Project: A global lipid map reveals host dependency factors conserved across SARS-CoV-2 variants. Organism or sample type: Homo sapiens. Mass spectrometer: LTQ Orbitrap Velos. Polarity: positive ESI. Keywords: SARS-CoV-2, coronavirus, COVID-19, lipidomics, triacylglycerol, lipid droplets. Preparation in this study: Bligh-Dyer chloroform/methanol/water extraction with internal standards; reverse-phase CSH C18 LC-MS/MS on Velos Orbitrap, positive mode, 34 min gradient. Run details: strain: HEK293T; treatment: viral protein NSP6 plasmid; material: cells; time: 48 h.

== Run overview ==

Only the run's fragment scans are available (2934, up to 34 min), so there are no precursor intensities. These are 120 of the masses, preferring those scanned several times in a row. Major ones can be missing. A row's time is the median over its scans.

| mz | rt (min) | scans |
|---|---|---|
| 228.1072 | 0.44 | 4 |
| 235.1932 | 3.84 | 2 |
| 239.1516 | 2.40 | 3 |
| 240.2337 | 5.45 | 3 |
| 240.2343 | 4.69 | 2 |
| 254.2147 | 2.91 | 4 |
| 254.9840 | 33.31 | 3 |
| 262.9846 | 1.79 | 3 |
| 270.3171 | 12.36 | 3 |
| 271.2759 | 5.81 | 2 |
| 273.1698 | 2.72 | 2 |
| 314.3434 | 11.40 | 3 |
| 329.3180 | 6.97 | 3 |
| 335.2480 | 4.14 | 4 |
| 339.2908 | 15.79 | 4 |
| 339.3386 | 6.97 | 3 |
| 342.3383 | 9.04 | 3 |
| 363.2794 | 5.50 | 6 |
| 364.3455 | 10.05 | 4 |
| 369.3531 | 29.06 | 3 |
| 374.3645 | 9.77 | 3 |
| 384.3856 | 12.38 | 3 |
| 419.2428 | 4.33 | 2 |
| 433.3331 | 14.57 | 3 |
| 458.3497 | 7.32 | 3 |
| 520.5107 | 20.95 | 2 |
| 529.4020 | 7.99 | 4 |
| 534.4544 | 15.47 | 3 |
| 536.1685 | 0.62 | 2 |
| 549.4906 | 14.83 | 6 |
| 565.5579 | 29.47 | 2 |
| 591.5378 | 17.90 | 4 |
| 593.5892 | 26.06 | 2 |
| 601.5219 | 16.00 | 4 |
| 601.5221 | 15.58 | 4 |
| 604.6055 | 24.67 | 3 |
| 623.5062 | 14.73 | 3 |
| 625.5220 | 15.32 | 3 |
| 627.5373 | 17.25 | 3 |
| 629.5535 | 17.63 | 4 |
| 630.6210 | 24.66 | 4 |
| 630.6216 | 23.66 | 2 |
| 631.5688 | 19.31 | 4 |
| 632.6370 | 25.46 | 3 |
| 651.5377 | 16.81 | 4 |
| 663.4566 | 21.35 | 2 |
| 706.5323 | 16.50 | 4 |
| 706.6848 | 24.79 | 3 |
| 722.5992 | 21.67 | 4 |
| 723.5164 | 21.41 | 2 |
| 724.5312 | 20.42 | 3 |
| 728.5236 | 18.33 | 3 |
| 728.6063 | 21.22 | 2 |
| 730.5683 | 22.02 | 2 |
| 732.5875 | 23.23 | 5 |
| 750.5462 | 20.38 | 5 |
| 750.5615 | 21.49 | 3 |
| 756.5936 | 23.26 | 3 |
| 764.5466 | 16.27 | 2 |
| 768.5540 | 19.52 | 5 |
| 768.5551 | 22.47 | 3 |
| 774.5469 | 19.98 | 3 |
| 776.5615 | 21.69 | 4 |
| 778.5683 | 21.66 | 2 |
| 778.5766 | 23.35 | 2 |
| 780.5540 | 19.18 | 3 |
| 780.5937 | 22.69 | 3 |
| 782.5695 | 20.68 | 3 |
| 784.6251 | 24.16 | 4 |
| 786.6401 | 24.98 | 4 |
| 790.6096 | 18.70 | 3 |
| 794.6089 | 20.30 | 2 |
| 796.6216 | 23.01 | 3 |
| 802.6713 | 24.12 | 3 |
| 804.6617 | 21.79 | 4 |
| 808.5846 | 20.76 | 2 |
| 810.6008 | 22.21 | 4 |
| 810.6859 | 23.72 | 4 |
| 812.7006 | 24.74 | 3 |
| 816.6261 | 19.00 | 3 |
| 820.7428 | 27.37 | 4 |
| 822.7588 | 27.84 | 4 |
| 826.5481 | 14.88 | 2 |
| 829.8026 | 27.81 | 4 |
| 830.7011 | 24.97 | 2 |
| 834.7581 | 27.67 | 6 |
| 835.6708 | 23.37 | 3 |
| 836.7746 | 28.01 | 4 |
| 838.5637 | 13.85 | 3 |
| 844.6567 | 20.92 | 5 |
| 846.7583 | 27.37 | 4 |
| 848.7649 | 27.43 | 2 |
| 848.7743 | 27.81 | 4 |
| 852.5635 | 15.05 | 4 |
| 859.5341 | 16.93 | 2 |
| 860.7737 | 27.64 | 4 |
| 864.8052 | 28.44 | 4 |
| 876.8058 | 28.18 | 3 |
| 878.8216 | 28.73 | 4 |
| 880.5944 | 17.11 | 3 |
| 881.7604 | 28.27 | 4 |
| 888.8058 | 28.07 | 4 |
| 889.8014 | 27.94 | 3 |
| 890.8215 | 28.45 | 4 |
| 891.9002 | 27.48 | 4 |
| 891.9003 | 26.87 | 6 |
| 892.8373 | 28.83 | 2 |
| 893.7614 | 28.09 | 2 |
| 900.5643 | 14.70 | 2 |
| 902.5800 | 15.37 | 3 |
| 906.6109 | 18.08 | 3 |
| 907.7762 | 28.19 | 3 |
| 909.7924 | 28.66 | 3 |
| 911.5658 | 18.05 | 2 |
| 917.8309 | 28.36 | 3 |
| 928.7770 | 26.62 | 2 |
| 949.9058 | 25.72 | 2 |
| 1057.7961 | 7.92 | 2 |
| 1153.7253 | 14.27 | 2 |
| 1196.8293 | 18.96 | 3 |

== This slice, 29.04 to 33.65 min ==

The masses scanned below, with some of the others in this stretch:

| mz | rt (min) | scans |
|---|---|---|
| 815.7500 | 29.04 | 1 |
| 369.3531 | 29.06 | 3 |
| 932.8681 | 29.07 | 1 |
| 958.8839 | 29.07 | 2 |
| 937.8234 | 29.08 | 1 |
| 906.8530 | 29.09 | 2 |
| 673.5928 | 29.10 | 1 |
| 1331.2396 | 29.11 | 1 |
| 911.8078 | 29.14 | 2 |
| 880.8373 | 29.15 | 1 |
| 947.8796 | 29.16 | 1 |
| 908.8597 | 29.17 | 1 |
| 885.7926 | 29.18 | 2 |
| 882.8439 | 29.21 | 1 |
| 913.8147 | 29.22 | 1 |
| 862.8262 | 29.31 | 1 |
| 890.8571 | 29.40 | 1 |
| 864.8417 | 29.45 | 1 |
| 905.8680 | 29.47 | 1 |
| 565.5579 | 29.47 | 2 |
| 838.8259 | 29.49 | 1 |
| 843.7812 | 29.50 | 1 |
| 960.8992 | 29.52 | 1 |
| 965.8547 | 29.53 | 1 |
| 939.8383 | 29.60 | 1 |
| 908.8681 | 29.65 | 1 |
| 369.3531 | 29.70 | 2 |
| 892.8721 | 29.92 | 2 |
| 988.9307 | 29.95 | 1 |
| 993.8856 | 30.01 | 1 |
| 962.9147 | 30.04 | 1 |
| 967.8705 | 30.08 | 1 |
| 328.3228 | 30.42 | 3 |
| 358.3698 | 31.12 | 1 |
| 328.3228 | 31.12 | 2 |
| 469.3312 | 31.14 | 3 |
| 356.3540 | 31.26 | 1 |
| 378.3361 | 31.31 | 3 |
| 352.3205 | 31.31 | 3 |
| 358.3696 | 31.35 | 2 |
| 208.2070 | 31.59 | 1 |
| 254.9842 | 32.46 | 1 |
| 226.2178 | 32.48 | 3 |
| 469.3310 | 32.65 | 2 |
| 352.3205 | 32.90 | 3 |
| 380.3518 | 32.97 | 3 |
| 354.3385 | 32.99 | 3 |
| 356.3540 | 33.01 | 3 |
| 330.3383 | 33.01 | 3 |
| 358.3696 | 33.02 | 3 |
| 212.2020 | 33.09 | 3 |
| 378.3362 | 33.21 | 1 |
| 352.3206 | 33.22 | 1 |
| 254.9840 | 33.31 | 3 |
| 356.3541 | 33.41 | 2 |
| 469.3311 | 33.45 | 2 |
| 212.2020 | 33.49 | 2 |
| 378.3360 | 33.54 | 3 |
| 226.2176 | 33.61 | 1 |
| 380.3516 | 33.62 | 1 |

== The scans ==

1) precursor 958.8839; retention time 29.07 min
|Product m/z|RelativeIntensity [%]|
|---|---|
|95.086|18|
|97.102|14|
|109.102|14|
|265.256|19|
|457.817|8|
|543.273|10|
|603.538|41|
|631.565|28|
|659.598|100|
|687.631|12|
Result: Lipid: TG 58:3 (C61H112O6, [M+NH4]+). Sum composition; the individual chains are not resolved.
Fragment ions: 687.631 = C45H83O4+ | 659.598 = C43H79O4+ | 603.538 = C39H71O4+ | 109.102 = C8H13+ | 97.102 = C7H13+ | 95.086 = C7H11+

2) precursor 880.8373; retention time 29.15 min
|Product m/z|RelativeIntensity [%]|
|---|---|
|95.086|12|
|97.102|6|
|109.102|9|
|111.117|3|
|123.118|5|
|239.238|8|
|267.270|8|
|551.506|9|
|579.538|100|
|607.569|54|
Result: Level 3: TG 52:0 | C55H106O6 | [M+NH4]+.
Fragment ions: 607.569 = C39H75O4+ | 579.538 = C37H71O4+ | 551.506 = C35H67O4+ | 267.270 = C18H35O+ | 239.238 = C16H31O+ | 123.118 = C9H15+ | 109.102 = C8H13+ | 97.102 = C7H13+ | 95.086 = C7H11+

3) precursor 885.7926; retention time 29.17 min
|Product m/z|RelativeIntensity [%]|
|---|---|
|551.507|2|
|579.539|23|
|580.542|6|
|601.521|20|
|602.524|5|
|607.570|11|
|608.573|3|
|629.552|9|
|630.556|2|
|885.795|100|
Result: Appears at about the same time as scan 2, and the two masses fit one molecule, C55H106O6, as [M+NH4]+ there and [M+Na]+ here. The ion is then C55H106NaO6+.
Fragment ions: 885.795 = precursor | 629.552 = C39H74NaO4+ | 607.570 = C39H75O4+ | 601.521 = C37H70NaO4+ | 579.539 = C37H71O4+ | 551.507 = C35H67O4+

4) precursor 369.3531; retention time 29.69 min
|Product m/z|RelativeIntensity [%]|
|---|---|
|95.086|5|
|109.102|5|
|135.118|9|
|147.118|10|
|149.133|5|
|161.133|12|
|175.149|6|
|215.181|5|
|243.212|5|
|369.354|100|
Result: Ion formula C27H45+; adduct and structure open. (p = 1.00). Likely class: Steroids and steroid derivatives.
Fragment ions: 369.354 = precursor | 243.212 = C18H27+ | 215.181 = C16H23+ | 175.149 = C13H19+ | 161.133 = C12H17+ | 149.133 = C11H17+ | 147.118 = C11H15+ | 135.118 = C10H15+ | 109.102 = C8H13+ | 95.086 = C7H11+

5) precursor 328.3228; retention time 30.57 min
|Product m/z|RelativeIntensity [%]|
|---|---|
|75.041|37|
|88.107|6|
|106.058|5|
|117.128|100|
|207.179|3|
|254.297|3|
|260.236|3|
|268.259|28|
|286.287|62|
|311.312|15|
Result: Ion formula C20H42NO2+; adduct and structure open. (p = 0.97).
Fragment ions: 117.128 = C7H17O+

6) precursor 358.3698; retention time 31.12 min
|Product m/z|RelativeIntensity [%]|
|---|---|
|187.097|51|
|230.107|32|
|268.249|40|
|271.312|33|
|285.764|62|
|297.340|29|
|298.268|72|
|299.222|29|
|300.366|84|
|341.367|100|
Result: Ion formula C22H48NO2+; adduct and structure open.

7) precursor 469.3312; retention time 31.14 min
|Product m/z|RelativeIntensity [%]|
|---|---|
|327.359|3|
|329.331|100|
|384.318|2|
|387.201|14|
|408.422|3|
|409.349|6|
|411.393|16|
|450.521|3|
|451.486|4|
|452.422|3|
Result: Best ion formula, uncertain: C28H46NaO4+. A better scan would help confirm this. Much of the strong signal is not assigned to this ion.

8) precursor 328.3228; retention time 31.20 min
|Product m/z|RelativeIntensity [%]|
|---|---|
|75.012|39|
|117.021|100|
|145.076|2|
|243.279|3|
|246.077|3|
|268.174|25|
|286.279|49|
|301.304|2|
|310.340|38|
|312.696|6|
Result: Ion formula C20H42NO2+; adduct and structure open. Much of the strong signal is not assigned to this ion.

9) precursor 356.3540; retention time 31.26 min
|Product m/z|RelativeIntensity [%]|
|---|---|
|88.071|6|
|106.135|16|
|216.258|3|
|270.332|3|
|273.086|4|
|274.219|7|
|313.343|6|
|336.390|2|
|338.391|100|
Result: Ion formula C22H46NO2+; adduct and structure open. Much of the strong signal is not assigned to this ion.

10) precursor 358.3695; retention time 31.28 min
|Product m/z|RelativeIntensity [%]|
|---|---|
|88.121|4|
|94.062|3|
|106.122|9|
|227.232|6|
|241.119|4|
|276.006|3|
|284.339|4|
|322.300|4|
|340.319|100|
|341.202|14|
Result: Best ion formula, uncertain: C22H48NO2+.

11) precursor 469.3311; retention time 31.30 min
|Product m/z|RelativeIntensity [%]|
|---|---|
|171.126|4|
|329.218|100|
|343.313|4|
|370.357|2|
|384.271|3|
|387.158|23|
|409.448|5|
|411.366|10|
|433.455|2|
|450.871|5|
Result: Best ion formula, uncertain: C28H46NaO4+. A better scan would help confirm this. Much of the strong signal is not assigned to this ion.

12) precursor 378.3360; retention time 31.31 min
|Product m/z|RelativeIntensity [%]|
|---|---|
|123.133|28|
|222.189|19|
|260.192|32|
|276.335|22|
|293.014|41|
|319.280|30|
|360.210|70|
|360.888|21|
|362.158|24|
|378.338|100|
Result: Best ion formula, uncertain: C22H45NNaO2+. This ion alone may not settle the call. Much of the strong signal is not assigned to this ion.

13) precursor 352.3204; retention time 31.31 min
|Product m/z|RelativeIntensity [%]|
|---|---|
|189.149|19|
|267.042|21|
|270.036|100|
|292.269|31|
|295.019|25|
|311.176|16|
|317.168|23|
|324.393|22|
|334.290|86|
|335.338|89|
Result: Best ion formula, uncertain: C20H43NNaO2+. This ion alone may not settle the call. Much of the strong signal is not assigned to this ion.

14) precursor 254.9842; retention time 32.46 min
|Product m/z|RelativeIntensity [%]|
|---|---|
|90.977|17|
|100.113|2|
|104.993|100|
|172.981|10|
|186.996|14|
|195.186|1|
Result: Probably not a sample metabolite as such: salt cluster ion, C5H7O6Na4+. (p = 0.97)

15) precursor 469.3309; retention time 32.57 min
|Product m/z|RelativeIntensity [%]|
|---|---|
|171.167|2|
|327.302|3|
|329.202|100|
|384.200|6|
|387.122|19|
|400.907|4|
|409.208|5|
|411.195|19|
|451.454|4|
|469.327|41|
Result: Best ion formula, uncertain: C28H46NaO4+. A better scan would help confirm this. Much of the strong signal is not assigned to this ion.

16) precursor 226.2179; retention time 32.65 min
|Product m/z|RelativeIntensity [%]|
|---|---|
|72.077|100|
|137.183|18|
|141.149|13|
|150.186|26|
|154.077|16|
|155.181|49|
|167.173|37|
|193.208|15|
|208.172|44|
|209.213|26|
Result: Best ion formula, uncertain: C14H28NO+. A better scan would help confirm this. Much of the strong signal is not assigned to this ion.

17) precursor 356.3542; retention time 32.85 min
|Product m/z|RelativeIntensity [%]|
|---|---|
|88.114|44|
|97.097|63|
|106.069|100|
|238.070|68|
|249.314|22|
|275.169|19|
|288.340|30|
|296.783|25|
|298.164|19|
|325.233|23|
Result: Best ion formula, uncertain: C22H46NO2+. Much of the strong signal is not assigned to this ion.

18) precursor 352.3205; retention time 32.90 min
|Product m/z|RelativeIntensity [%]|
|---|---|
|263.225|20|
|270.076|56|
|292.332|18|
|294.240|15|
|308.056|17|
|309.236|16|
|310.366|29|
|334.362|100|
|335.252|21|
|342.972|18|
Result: Ion formula C20H43NNaO2+; adduct and structure open. This ion alone may not settle the call. Much of the strong signal is not assigned to this ion.

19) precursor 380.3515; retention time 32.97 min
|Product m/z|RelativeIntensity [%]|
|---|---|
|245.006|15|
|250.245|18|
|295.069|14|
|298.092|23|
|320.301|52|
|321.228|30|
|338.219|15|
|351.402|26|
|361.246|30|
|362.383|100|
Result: Ion formula C22H47NNaO2+; adduct and structure open. This ion alone may not settle the call. Much of the strong signal is not assigned to this ion.

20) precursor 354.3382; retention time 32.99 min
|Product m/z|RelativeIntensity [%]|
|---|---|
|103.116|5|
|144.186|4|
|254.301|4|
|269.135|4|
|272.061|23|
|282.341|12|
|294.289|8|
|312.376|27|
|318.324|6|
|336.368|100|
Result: Best ion formula, uncertain: C22H44NO2+. A better scan would help confirm this. Much of the strong signal is not assigned to this ion.

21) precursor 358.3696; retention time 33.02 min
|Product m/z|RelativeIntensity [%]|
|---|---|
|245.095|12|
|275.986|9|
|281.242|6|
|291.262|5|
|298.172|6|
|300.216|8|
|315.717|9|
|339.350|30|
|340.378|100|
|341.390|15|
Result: Best ion formula, uncertain: C22H48NO2+.

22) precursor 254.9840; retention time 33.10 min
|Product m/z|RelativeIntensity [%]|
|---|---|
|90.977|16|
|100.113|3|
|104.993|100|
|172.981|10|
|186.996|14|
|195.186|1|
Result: Probably not a sample metabolite as such: salt cluster ion, C5H7O6Na4+. (p = 0.97)

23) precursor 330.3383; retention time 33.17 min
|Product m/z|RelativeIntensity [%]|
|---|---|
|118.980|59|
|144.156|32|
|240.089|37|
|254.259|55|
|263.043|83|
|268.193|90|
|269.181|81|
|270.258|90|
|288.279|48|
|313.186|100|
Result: Best ion formula, uncertain: C20H44NO2+. Much of the strong signal is not assigned to this ion.

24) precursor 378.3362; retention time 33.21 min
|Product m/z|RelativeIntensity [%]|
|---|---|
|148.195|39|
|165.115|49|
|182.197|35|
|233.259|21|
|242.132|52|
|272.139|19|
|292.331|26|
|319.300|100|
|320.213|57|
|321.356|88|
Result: Ion formula C22H45NNaO2+; adduct and structure open. This ion alone may not settle the call. Much of the strong signal is not assigned to this ion.

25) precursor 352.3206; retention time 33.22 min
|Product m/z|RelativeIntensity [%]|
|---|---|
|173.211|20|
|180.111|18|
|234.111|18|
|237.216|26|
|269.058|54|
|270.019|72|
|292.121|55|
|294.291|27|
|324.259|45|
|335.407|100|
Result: Best ion formula, uncertain: C20H43NNaO2+. This ion alone may not settle the call. Much of the strong signal is not assigned to this ion.

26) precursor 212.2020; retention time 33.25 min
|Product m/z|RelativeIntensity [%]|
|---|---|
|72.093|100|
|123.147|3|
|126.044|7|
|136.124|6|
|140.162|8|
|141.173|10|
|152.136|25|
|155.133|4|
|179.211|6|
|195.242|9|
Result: Ion formula C13H26NO+; adduct and structure open. A better scan would help confirm this. (p = 0.92)

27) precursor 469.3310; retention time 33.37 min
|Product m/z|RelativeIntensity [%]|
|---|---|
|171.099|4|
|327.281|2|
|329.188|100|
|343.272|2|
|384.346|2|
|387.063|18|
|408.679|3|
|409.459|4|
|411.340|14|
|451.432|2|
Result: Best ion formula, uncertain: C28H46NaO4+. A better scan would help confirm this. Much of the strong signal is not assigned to this ion.

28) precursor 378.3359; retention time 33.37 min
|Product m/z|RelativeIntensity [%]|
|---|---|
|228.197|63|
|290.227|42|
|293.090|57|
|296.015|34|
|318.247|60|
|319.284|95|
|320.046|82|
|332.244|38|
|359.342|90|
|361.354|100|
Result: Best ion formula, uncertain: C22H45NNaO2+. This ion alone may not settle the call. Much of the strong signal is not assigned to this ion.

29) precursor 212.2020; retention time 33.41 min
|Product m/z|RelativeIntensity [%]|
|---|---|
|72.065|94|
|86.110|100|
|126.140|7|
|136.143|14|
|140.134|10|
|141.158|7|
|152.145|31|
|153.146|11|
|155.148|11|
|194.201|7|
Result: Ion formula C13H26NO+; adduct and structure open. A better scan would help confirm this. (p = 0.90).
Fragment ions: 152.145 = C10H18N+

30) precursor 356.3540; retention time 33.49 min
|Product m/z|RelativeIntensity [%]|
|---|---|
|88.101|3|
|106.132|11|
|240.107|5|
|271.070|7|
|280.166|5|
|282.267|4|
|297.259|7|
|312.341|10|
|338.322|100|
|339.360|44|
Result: Best ion formula, uncertain: C22H46NO2+. A better scan would help confirm this. Much of the strong signal is not assigned to this ion.

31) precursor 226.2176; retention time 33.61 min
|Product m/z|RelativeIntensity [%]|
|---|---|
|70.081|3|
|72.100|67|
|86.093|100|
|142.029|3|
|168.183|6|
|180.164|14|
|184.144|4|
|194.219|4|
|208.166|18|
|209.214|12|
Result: Best ion formula, uncertain: C14H28NO+. A better scan would help confirm this. Much of the strong signal is not assigned to this ion.

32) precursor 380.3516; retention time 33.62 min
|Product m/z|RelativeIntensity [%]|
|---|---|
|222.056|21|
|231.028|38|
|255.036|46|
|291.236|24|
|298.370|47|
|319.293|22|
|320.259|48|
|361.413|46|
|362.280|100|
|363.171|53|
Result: Best ion formula, uncertain: C22H47NNaO2+. This ion alone may not settle the call. Much of the strong signal is not assigned to this ion.

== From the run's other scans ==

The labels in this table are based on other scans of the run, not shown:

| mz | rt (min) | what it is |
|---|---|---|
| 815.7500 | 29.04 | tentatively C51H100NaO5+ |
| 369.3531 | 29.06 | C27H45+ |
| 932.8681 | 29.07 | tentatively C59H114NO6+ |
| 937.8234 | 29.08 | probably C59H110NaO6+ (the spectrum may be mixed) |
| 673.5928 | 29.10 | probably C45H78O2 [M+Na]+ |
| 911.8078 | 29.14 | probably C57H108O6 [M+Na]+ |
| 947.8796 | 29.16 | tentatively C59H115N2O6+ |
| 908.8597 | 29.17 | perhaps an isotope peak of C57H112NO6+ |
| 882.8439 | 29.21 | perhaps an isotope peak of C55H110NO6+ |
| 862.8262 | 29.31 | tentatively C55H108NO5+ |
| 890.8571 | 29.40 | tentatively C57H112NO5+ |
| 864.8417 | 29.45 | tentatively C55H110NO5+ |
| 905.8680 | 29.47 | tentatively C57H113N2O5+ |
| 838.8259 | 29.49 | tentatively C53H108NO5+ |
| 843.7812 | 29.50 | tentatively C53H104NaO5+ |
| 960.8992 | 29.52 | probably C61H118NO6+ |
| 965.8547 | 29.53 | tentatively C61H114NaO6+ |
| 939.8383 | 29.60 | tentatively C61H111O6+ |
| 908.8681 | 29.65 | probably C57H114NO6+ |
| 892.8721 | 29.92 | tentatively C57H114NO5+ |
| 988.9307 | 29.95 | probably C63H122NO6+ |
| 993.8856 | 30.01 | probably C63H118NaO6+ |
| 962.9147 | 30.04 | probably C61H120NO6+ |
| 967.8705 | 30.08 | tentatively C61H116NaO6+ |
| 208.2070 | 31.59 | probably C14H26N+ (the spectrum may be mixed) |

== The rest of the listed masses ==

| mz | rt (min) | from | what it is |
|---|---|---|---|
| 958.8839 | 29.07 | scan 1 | TG 58:3, C61H112O6 [M+NH4]+ |
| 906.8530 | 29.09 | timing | probably [M+NH4]+ of the molecule that gives 911.8078 (C57H108O6) |
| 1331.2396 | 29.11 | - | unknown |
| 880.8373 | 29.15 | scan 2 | TG 52:0, C55H106O6 [M+NH4]+ |
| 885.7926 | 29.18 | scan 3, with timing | probably [M+Na]+ of the molecule that gives 880.8373 (TG 52:0) |
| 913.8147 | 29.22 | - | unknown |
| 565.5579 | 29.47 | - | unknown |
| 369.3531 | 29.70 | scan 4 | C27H45+ |
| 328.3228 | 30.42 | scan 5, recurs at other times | C20H42NO2+ (perhaps background, or a peak's tail) |
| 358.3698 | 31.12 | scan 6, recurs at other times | probably C22H48NO2+ (perhaps background, or a peak's tail) |
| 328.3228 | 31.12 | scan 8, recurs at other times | probably C20H42NO2+ (the spectrum may be mixed) (perhaps background, or a peak's tail) |
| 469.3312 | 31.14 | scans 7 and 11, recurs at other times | tentatively C28H46NaO4+ (the spectrum may be mixed) (perhaps background, or a peak's tail) |
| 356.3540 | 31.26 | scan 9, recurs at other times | probably C22H46NO2+ (the spectrum may be mixed) (perhaps background, or a peak's tail) |
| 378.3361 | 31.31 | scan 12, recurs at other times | tentatively C22H45NNaO2+ (the spectrum may be mixed) (perhaps background, or a peak's tail) |
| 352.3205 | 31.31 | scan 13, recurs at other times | tentatively C20H43NNaO2+ (the spectrum may be mixed) (perhaps background, or a peak's tail) |
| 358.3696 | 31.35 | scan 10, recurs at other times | tentatively C22H48NO2+ (perhaps background, or a peak's tail) |
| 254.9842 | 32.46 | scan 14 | probably a salt cluster ion |
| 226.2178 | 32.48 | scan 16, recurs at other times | tentatively C14H28NO+ (the spectrum may be mixed) (perhaps background, or a peak's tail) |
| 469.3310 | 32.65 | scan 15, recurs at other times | tentatively C28H46NaO4+ (the spectrum may be mixed) (perhaps background, or a peak's tail) |
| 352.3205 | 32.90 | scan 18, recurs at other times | probably C20H43NNaO2+ (the spectrum may be mixed) (perhaps background, or a peak's tail) |
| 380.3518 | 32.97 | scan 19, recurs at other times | probably C22H47NNaO2+ (the spectrum may be mixed) (perhaps background, or a peak's tail) |
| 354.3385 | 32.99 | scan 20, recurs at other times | tentatively C22H44NO2+ (the spectrum may be mixed) (perhaps background, or a peak's tail) |
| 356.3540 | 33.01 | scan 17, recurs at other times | tentatively C22H46NO2+ (the spectrum may be mixed) (perhaps background, or a peak's tail) |
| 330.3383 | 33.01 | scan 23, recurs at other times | tentatively C20H44NO2+ (the spectrum may be mixed) (perhaps background, or a peak's tail) |
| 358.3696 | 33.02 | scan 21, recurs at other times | tentatively C22H48NO2+ (perhaps background, or a peak's tail) |
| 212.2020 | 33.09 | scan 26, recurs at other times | probably C13H26NO+ (perhaps background, or a peak's tail) |
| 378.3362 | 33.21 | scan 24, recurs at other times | probably C22H45NNaO2+ (the spectrum may be mixed) (perhaps background, or a peak's tail) |
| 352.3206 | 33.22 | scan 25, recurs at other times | tentatively C20H43NNaO2+ (the spectrum may be mixed) (perhaps background, or a peak's tail) |
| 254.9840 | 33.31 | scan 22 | probably a salt cluster ion |
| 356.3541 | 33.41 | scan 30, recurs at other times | tentatively C22H46NO2+ (the spectrum may be mixed) (perhaps background, or a peak's tail) |
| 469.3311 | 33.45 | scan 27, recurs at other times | tentatively C28H46NaO4+ (the spectrum may be mixed) (perhaps background, or a peak's tail) |
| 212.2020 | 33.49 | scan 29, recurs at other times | probably C13H26NO+ (perhaps background, or a peak's tail) |
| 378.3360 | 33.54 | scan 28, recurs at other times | tentatively C22H45NNaO2+ (the spectrum may be mixed) (perhaps background, or a peak's tail) |
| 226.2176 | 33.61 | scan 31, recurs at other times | tentatively C14H28NO+ (the spectrum may be mixed) (perhaps background, or a peak's tail) |
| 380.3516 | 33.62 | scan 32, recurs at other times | tentatively C22H47NNaO2+ (the spectrum may be mixed) (perhaps background, or a peak's tail) |

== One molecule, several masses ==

- At 29.14 min, 2 masses probably come from one molecule, C57H108O6: 911.8078 [M+Na]+ and 906.8530 [M+NH4]+.
- At 29.15 min, 2 masses probably come from one molecule, TG 52:0 (C55H106O6): 880.8373 [M+NH4]+ and 885.7926 [M+Na]+.